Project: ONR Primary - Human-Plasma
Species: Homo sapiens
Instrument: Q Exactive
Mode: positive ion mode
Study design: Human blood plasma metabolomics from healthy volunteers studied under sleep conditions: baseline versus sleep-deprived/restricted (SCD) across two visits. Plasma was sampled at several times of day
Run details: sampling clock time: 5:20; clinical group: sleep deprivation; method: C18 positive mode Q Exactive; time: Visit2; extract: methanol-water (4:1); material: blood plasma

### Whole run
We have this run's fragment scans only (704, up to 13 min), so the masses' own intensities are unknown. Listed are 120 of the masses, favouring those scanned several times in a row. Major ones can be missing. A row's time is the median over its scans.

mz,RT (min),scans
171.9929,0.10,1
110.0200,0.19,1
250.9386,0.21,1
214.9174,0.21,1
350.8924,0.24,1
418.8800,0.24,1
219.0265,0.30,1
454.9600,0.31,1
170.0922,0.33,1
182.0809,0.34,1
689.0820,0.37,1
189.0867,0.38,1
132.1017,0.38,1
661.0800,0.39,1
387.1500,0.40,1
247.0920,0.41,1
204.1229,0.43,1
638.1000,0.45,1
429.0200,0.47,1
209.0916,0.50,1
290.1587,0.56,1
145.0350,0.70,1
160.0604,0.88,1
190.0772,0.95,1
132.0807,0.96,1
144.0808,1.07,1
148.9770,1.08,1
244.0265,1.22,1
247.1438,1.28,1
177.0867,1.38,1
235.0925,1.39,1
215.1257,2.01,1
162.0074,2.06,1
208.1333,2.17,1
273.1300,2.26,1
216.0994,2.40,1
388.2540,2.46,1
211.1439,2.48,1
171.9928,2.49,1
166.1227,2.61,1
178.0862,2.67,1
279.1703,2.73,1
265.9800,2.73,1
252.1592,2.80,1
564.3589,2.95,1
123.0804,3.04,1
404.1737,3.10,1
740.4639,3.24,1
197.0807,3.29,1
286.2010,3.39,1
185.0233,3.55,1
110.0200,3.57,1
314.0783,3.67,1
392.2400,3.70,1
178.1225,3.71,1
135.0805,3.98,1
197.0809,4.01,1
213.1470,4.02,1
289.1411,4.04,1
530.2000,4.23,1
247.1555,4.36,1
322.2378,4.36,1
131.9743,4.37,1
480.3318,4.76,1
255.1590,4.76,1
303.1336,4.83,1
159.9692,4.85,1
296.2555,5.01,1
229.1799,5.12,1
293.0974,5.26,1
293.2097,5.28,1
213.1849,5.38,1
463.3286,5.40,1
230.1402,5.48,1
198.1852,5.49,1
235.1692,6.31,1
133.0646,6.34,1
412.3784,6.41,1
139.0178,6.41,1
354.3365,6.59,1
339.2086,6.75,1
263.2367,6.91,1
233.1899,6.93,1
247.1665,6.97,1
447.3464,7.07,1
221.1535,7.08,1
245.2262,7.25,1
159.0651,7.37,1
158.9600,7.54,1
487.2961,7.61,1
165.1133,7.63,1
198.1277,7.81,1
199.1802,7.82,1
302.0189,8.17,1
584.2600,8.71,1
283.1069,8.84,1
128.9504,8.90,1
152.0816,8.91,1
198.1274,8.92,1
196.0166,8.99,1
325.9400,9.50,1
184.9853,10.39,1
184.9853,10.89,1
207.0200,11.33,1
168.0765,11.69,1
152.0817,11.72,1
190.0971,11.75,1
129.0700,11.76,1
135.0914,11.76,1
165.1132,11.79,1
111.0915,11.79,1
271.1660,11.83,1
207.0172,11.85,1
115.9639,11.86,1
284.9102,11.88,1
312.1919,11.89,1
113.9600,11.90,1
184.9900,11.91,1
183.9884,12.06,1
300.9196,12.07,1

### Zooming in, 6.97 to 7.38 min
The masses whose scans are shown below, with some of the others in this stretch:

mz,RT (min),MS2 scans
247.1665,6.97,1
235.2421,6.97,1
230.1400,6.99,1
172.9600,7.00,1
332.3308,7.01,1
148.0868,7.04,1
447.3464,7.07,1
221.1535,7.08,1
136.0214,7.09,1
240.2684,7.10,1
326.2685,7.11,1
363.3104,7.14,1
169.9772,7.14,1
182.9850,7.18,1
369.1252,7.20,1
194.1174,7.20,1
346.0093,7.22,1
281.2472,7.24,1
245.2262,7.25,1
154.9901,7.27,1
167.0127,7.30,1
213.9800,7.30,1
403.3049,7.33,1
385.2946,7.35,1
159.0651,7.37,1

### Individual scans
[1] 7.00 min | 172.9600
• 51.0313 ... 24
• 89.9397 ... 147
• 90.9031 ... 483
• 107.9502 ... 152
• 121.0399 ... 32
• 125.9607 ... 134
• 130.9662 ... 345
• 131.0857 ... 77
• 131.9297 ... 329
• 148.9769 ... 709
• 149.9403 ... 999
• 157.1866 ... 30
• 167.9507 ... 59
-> Reads as inorganic or metal-containing ion.

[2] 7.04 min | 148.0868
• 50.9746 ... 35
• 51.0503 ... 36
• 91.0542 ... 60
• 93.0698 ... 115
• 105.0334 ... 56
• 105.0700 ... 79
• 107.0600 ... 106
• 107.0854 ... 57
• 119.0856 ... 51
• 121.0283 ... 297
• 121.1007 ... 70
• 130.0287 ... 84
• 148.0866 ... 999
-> Tentative composition C8H10N3+. May be an in-source fragment.

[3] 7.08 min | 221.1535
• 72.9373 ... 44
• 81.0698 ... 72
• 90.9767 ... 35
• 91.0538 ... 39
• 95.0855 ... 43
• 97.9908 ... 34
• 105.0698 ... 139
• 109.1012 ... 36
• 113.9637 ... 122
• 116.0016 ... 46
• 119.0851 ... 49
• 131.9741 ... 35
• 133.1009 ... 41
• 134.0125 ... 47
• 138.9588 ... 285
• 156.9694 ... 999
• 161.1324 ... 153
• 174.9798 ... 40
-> Tentative composition C14H21O2+. Much of the strong signal is not assigned to this ion.

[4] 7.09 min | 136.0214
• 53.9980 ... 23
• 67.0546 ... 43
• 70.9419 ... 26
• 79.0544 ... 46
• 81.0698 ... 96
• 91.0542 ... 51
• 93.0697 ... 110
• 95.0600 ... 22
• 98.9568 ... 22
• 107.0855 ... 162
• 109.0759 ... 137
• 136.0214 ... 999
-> Reads as inorganic or metal-containing ion. This scan alone may not settle the call.

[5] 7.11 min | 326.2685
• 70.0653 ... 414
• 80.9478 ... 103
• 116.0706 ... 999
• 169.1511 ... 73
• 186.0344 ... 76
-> The ion is C19H36NO3+. Class: Carboxylic acids and derivatives.
Fragment ions: 70.0653 = C4H8N+; 116.0706 = C5H10NO2+

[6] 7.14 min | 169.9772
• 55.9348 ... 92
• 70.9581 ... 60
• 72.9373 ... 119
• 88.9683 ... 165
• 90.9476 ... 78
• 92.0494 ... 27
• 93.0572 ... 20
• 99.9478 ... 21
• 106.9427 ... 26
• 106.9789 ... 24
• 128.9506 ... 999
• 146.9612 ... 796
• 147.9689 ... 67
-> Reads as inorganic or metal-containing ion.

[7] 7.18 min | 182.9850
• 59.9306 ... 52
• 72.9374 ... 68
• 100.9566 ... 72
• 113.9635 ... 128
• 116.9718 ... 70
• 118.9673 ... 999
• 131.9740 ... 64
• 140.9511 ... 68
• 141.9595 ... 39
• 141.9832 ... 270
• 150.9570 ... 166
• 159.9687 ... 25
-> Reads as inorganic or metal-containing ion.

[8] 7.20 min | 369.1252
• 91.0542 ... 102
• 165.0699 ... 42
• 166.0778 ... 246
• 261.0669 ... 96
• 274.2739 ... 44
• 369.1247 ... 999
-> Ion C21H22O4P+, likely [M+H]+ of C21H21O4P; structure open.
Fragment ions: 91.0542 = C7H7+; 165.0699 = C13H9+; 166.0778 = C13H10+•; 261.0669 = C14H14O3P+; 369.1247 = precursor

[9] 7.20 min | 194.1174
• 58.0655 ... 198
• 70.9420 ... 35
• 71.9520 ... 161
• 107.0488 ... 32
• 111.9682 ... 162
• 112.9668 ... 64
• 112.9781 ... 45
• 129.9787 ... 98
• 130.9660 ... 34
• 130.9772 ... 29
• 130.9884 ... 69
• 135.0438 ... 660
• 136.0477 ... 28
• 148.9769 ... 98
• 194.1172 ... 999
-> [M]+ of C11H16NO2; best candidate, uncertain: (4-carboxyphenyl)methyl-trimethylazanium, C[N+](C)(C)Cc1ccc(C(=O)O)cc1.
Fragment ions: 58.0655 = C3H8N+; 107.0488 = C7H7O+ loss of C4H9NO; 135.0438 = C8H7O2+ loss of C3H9N; 194.1172 = precursor
Candidates for C11H16NO2 [M]+, with the chance of each: 0.53 (4-carboxyphenyl)methyl-trimethylazanium, C[N+](C)(C)Cc1ccc(C(=O)O)cc1; 0.47 something else

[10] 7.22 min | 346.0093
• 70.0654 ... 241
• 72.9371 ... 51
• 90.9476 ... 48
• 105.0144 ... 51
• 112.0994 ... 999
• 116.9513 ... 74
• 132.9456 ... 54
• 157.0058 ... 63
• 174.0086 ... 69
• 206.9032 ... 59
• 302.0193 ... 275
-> Precursor loses CO2 to 302.0193. Small ions: 70.0654 C4H8N+.

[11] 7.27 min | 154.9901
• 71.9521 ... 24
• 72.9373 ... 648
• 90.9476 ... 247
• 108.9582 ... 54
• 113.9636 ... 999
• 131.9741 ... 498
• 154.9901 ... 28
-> Reads as inorganic or metal-containing ion.

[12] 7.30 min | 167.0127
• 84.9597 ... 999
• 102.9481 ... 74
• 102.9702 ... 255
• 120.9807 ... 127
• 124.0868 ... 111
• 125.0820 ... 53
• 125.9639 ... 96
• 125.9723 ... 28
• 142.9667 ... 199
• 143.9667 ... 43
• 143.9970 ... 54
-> Reads as inorganic or metal-containing ion.

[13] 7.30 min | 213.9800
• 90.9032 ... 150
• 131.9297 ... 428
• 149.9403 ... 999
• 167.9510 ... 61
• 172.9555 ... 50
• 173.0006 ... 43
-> Reads as inorganic or metal-containing ion.

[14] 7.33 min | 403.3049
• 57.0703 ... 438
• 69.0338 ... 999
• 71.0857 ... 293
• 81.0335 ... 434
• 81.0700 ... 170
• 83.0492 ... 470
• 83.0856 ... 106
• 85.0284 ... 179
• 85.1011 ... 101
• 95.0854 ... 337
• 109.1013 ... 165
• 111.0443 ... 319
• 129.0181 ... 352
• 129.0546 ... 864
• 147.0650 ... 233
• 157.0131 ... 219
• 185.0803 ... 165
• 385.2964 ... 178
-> Tentatively Span 40, CCCCCCCCCCCCCCCC(=O)OCC(O)C1OCC(O)C1O or a related isomer (C22H42O6, [M+H]+). Class: Fatty Acyls.
Fragment ions: 57.0703 = C4H9+; 69.0338 = C4H5O+; 71.0857 = C5H11+; 81.0335 = C5H5O+; 81.0700 = C6H9+; 83.0492 = C5H7O+; 83.0856 = C6H11+; 85.0284 = C4H5O2+; 85.1011 = C6H13+; 95.0854 = C7H11+; 109.1013 = C8H13+; 111.0443 = C6H7O2+; 129.0181 = C5H5O4+; 129.0546 = C6H9O3+; 147.0650 = C6H11O4+; 185.0803 = C9H13O4+

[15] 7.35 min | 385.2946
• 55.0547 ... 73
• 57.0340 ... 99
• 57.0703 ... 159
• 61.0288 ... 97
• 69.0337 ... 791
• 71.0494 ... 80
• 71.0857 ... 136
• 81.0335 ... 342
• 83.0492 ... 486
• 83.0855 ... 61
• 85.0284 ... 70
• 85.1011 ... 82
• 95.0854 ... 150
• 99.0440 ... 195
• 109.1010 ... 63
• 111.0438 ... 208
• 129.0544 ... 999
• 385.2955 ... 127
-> Appears at about the same time as scan 14, and the two masses fit one molecule, C22H42O6, as [M+H]+ there and [M+H-H2O]+ here. Tentatively Span 40, CCCCCCCCCCCCCCCC(=O)OCC(O)C1OCC(O)C1O or a related isomer (C22H42O6, [M+H-H2O]+).
Fragment ions: 55.0547 = C4H7+; 57.0340 = C3H5O+; 57.0703 = C4H9+; 61.0288 = C2H5O2+; 69.0337 = C4H5O+; 71.0494 = C4H7O+; 71.0857 = C5H11+; 81.0335 = C5H5O+; 83.0492 = C5H7O+; 83.0855 = C6H11+; 85.0284 = C4H5O2+; 85.1011 = C6H13+; 95.0854 = C7H11+; 99.0440 = C5H7O2+; 109.1010 = C8H13+; 111.0438 = C6H7O2+; 129.0544 = C6H9O3+; 385.2955 = precursor

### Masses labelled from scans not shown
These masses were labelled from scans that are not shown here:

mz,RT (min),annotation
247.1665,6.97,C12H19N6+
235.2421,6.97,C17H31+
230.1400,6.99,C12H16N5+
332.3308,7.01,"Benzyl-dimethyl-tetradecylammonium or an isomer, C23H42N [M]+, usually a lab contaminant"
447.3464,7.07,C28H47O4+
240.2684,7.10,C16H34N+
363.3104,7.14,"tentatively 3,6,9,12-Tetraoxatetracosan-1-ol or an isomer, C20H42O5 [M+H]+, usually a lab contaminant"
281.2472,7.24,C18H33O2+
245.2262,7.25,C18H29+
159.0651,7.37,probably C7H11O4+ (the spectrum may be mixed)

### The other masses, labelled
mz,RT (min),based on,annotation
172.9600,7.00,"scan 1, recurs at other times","probably an inorganic or metal-containing ion (perhaps background, or a peak's tail)"
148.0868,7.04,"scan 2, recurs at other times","tentatively C8H10N3+ (perhaps background, or a peak's tail)"
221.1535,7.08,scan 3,tentatively C14H21O2+ (the spectrum may be mixed)
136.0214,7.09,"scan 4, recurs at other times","probably an inorganic or metal-containing ion (perhaps background, or a peak's tail)"
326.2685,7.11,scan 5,C19H36NO3+
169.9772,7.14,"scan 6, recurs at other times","probably an inorganic or metal-containing ion (perhaps background, or a peak's tail)"
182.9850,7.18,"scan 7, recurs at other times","probably an inorganic or metal-containing ion (perhaps background, or a peak's tail)"
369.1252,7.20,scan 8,probably C21H21O4P [M+H]+
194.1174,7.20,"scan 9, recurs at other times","tentatively (4-carboxyphenyl)methyl-trimethylazanium, C11H16NO2 [M]+, usually a lab contaminant (perhaps background, or a peak's tail)"
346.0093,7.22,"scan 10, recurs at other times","unlabelled (perhaps background, or a peak's tail)"
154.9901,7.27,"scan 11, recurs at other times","probably an inorganic or metal-containing ion (perhaps background, or a peak's tail)"
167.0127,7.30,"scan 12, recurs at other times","probably an inorganic or metal-containing ion (perhaps background, or a peak's tail)"
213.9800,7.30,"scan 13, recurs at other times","probably an inorganic or metal-containing ion (perhaps background, or a peak's tail)"
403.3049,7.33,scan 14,"tentatively Span 40 or an isomer, C22H42O6 [M+H]+, usually a lab contaminant"
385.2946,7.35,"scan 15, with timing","probably [M+H-H2O]+ of the molecule that gives 403.3049 (tentatively Span 40 or an isomer), usually a lab contaminant"

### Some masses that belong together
- At 7.33 min, 2 masses probably come from one molecule, tentatively Span 40 or an isomer (C22H42O6), usually a lab contaminant: 403.3049 [M+H]+ and 385.2946 [M+H-H2O]+.